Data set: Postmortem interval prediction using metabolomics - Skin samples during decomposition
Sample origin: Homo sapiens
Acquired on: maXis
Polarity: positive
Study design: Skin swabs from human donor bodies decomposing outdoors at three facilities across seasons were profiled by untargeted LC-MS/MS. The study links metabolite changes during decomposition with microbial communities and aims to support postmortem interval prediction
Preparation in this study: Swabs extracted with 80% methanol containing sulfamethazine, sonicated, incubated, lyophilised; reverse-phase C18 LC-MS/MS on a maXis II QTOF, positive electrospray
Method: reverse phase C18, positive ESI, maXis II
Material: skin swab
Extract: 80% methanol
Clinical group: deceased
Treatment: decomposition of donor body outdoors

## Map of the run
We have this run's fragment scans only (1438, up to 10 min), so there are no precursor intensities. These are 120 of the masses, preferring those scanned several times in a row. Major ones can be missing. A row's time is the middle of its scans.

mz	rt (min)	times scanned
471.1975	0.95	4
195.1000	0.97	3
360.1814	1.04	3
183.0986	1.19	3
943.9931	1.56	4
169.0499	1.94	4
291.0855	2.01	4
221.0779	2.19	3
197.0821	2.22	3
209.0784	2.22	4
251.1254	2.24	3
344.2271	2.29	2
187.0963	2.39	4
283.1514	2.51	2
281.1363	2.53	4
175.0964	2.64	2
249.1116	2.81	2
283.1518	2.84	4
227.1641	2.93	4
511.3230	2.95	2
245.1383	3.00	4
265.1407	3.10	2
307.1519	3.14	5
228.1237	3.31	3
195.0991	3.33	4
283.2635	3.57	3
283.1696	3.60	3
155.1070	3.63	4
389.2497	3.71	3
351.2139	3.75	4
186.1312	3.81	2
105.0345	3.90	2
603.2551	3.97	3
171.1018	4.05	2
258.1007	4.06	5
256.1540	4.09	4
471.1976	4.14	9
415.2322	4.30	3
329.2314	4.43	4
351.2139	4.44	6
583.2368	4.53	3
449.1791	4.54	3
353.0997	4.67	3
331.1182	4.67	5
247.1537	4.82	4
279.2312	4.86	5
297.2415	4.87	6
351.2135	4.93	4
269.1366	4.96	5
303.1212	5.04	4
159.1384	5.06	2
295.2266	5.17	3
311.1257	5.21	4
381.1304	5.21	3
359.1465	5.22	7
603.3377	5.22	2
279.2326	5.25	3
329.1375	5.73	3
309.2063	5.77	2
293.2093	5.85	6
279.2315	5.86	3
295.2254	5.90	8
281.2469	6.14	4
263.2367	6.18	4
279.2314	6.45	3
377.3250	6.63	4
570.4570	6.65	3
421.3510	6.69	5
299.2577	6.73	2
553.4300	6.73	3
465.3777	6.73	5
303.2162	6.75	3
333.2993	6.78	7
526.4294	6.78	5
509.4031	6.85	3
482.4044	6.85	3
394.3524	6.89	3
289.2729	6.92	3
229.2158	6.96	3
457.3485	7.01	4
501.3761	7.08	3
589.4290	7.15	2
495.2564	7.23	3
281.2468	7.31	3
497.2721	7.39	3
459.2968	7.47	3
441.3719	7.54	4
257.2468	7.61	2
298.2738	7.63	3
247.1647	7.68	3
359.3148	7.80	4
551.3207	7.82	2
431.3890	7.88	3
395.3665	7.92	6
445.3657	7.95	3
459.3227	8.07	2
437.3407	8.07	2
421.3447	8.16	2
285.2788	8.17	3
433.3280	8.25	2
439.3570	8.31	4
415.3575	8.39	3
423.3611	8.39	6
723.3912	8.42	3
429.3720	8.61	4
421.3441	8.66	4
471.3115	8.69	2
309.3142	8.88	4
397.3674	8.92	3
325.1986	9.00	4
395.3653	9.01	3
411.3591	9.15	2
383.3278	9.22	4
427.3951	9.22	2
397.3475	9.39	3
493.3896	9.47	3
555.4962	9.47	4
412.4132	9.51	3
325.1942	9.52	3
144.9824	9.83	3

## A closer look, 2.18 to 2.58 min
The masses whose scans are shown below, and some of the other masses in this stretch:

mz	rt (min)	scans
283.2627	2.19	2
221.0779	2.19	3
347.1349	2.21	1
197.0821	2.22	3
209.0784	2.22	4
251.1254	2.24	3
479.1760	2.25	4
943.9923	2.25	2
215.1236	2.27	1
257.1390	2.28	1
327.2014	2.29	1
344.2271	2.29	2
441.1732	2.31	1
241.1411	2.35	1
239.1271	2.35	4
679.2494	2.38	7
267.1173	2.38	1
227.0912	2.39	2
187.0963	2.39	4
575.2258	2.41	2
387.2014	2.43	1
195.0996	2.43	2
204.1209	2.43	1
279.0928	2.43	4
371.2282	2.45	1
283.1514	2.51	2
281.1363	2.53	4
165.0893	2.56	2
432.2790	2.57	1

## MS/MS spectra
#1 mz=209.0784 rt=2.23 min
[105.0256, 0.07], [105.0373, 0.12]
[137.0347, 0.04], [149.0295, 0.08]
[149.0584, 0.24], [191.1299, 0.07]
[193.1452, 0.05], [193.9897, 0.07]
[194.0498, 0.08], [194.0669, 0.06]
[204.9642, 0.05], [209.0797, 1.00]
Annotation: Ion formula probably C11H13O4+. A better scan would help confirm this.

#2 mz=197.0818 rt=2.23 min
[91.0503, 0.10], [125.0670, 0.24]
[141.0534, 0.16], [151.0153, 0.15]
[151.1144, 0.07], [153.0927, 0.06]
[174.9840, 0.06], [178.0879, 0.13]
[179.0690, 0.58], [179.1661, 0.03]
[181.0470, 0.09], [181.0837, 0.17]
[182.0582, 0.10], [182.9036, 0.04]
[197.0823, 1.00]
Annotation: Ion formula probably C10H13O4+. A better scan would help confirm this.

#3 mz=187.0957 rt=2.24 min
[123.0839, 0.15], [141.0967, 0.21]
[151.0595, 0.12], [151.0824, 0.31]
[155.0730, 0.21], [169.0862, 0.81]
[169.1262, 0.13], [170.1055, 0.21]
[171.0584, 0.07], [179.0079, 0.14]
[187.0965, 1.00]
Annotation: Ion formula probably C9H15O4+. A better scan would help confirm this.

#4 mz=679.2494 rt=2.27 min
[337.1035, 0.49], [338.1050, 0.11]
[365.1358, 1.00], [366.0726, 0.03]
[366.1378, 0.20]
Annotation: Ion formula probably C35H35N8O5S+. A better scan would help confirm this. (p = 0.62).
Candidates for C35H34N8O5S [M+H]+, with the chance of each: [C-]#[N+]C(=Cc1cc2c(s1)-c1ccc(N(C)CCOC(=O)NCc3ccc(COc4nc(N)nc5nc[nH]c45)cc3)cc1C2(C)C)C(=O)OC: 0.21; COC(=O)C(C#N)=Cc1cc2c(s1)-c1ccc(N(C)CCOC(=O)NCc3ccc(COc4nc(N)nc5nc[nH]c45)cc3)cc1C2(C)C: 0.06; other: 0.73

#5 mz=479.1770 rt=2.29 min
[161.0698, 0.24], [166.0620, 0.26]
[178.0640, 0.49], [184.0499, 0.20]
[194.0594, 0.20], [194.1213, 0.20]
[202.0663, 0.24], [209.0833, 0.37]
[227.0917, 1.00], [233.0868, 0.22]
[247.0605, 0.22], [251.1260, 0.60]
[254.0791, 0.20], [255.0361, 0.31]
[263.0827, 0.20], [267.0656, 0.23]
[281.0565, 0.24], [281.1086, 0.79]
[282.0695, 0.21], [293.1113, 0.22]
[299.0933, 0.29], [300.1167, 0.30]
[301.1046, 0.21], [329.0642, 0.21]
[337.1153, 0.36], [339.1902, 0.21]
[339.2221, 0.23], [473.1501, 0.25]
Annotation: Ion formula C20H31O13+; adduct and structure open. A better scan would help confirm this.

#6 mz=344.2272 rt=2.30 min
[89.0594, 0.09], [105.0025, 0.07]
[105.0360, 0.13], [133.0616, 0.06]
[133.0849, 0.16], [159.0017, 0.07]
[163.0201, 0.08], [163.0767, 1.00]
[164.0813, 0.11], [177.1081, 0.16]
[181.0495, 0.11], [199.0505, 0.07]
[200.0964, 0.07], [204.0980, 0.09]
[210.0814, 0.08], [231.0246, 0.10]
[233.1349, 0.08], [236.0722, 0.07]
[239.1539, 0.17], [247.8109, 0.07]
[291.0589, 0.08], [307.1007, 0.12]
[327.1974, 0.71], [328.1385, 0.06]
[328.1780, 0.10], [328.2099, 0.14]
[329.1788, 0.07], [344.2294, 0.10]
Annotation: Ion formula C14H34NO8+; adduct and structure open. A better scan would help confirm this.

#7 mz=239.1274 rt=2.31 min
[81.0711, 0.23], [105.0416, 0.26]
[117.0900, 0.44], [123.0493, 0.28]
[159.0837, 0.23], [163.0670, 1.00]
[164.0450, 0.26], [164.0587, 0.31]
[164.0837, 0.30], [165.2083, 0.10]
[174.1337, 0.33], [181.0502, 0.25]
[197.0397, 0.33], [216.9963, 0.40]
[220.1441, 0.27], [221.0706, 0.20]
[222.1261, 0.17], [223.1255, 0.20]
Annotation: Ion formula probably C13H19O4+. A better scan would help confirm this. Much of the strong signal is not assigned to this ion.

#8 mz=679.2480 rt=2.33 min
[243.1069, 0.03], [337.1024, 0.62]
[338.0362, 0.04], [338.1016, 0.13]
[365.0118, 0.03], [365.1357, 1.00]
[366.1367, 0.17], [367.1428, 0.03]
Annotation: Ion formula probably C35H35N8O5S+. A better scan would help confirm this. (p = 0.68).
Candidates for C35H34N8O5S [M+H]+, with the chance of each: [C-]#[N+]C(=Cc1cc2c(s1)-c1ccc(N(C)CCOC(=O)NCc3ccc(COc4nc(N)nc5nc[nH]c45)cc3)cc1C2(C)C)C(=O)OC: 0.24; COC(=O)C(C#N)=Cc1cc2c(s1)-c1ccc(N(C)CCOC(=O)NCc3ccc(COc4nc(N)nc5nc[nH]c45)cc3)cc1C2(C)C: 0.07; other: 0.69

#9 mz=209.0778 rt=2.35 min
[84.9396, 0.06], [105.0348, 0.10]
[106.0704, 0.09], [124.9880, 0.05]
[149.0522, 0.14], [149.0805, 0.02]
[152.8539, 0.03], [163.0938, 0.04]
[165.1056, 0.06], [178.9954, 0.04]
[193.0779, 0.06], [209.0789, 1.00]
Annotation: Ion formula probably C11H13O4+. A better scan would help confirm this.

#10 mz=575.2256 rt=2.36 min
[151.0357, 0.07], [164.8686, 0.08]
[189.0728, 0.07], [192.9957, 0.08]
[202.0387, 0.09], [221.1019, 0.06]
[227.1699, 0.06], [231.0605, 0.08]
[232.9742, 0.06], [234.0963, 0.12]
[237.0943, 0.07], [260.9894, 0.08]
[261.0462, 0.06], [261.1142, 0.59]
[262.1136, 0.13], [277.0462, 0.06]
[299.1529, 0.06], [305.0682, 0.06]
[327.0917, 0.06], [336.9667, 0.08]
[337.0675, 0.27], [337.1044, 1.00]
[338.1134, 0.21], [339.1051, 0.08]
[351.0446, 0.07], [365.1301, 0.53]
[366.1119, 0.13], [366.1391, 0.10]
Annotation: Likely formula C31H36O9 ([M+Na]+, ion C31H36NaO9+). A better scan would help confirm this. (p = 0.73).
Peak assignments: 351.0446 = C17H12NaO7+; 305.0682 = C15H13O7+; 277.0462 = C15H10NaO4+; 261.1142 = C15H17O4+; 231.0605 = C11H12NaO4+; 221.1019 = C9H17O6+; 189.0728 = C6H14NaO5+; 151.0357 = C6H8NaO3+

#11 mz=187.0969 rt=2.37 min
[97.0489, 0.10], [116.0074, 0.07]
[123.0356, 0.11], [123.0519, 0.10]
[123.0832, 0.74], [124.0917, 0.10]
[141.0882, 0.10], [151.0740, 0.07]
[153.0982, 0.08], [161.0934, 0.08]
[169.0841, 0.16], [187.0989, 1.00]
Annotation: Ion formula probably C9H15O4+.

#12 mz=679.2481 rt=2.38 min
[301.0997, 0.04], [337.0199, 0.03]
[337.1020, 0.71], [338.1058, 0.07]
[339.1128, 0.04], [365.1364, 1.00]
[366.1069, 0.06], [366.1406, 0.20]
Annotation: Ion formula probably C35H35N8O5S+. A better scan would help confirm this. (p = 0.59).
Candidates for C35H34N8O5S [M+H]+, with the chance of each: [C-]#[N+]C(=Cc1cc2c(s1)-c1ccc(N(C)CCOC(=O)NCc3ccc(COc4nc(N)nc5nc[nH]c45)cc3)cc1C2(C)C)C(=O)OC: 0.21; COC(=O)C(C#N)=Cc1cc2c(s1)-c1ccc(N(C)CCOC(=O)NCc3ccc(COc4nc(N)nc5nc[nH]c45)cc3)cc1C2(C)C: 0.06; other: 0.73

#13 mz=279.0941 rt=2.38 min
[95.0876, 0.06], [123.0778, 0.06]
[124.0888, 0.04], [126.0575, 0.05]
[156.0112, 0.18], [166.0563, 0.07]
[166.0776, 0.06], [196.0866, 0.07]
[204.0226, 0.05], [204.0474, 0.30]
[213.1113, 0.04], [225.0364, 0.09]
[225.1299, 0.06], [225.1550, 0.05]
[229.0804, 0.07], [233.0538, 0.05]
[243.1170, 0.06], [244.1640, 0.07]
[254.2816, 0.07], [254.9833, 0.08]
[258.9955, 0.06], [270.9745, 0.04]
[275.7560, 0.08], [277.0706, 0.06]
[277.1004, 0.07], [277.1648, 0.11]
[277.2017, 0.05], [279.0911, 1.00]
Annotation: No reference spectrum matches. No confident formula. Mass differences fit HCl to 243.1170, C2H6O to 233.0538.

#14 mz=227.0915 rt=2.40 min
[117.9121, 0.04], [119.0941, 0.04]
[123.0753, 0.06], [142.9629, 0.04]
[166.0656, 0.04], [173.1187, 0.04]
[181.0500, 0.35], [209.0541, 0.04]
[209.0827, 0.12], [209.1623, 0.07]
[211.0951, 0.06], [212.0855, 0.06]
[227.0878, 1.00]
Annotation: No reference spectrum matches. Formula candidates: C11H15O5+ 0.72; C12H11N4O+ 0.25. The first would be C11H14O5 as [M+H]+. Assuming C11H15O5+: assigned ions: 209.0827 C11H13O4+, 181.0500 C9H9O4+. Mass differences fit H2O to 209.0827, C2H6O to 181.0500.

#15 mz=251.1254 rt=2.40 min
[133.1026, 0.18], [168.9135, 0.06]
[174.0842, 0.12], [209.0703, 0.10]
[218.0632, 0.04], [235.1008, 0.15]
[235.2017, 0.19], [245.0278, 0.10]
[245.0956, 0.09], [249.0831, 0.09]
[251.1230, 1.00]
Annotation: Ion formula probably C12H20NaO4+. Another ion of the same compound would help confirm this.

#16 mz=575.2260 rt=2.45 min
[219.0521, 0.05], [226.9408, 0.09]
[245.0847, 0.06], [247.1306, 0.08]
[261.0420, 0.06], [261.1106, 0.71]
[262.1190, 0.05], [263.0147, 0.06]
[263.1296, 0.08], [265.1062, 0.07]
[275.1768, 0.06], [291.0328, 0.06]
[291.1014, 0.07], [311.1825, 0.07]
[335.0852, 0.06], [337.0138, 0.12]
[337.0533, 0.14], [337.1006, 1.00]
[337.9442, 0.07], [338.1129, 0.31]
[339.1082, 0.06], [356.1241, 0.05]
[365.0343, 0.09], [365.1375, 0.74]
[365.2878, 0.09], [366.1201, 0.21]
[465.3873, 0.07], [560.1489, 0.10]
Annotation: Likely formula C31H36O9 ([M+Na]+, ion C31H36NaO9+). A better scan would help confirm this. (p = 0.74).
Peak assignments: 263.1296 = C15H19O4+; 261.0420 = C13H9O6+; 245.0847 = C7H17O9+; 219.0521 = C8H11O7+

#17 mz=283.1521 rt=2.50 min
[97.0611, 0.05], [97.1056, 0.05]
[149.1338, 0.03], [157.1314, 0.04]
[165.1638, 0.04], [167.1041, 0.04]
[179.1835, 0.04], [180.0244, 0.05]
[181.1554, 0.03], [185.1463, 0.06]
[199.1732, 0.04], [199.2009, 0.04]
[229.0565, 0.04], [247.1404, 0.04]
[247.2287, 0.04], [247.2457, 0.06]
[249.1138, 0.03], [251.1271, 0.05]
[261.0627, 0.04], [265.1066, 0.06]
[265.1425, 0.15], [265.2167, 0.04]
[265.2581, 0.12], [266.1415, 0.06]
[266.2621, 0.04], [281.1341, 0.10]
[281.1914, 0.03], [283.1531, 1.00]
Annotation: Ion formula probably C15H23O5+. A better scan would help confirm this.

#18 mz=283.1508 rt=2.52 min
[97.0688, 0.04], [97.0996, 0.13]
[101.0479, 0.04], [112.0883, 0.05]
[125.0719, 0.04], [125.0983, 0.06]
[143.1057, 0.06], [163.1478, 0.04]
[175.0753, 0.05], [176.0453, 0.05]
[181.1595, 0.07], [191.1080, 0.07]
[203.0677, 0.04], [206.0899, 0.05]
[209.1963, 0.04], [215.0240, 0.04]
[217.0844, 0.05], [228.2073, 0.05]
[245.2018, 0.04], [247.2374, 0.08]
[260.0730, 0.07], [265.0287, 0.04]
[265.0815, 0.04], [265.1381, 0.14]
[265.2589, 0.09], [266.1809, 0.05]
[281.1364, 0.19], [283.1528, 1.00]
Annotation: Ion formula probably C15H23O5+. A better scan would help confirm this.

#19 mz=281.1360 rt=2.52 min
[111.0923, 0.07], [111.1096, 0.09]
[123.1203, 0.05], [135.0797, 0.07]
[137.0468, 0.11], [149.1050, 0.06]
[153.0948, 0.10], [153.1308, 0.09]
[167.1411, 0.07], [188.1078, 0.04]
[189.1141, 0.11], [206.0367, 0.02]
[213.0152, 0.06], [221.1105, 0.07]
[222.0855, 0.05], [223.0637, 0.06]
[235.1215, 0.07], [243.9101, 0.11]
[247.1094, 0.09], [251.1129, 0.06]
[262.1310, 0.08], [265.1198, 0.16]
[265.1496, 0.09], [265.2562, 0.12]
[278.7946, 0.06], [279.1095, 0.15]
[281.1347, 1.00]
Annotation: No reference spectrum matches. No confident formula. Mass differences fit C6H10O4 to 135.0797. By mass alone: 111.0923 C6H11N2+.

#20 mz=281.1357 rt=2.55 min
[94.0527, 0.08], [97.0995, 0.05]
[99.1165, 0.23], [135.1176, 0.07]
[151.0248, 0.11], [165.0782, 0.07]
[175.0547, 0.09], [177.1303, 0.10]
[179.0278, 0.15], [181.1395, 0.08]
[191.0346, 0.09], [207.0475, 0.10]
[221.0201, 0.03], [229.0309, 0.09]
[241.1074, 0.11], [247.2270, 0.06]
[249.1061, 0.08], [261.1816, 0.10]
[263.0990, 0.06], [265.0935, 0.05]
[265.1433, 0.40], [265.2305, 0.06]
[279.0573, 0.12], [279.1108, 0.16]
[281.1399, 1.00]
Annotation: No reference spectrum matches. No confident formula. By mass alone: 135.1176 C10H15+, 99.1165 C7H15+, 97.0995 C7H13+.

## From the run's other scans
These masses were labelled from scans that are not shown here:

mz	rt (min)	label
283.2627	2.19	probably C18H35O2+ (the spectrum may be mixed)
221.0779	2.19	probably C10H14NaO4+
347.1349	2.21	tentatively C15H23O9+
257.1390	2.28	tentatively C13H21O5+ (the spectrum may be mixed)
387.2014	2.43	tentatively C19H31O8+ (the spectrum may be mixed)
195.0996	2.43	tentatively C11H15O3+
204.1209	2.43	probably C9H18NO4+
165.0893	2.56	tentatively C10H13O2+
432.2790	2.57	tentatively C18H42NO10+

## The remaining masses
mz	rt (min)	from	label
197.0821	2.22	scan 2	tentatively C10H13O4+
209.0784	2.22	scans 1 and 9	tentatively C11H13O4+
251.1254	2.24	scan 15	tentatively C12H20NaO4+
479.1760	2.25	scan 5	probably C20H31O13+
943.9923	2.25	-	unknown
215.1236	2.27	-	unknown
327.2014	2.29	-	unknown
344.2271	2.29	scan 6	probably C14H34NO8+
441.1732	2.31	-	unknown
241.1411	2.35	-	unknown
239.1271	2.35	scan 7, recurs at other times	tentatively C13H19O4+ (the spectrum may be mixed) (perhaps background, or a peak's tail)
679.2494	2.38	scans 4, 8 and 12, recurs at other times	tentatively C35H35N8O5S+ (perhaps background, or a peak's tail)
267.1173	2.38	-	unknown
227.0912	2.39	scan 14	unknown
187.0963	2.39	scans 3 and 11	tentatively C9H15O4+
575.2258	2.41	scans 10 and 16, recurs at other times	probably C31H36O9 [M+Na]+ (perhaps background, or a peak's tail)
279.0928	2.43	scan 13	unknown
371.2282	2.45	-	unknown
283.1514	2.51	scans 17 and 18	tentatively C15H23O5+
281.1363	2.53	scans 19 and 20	unknown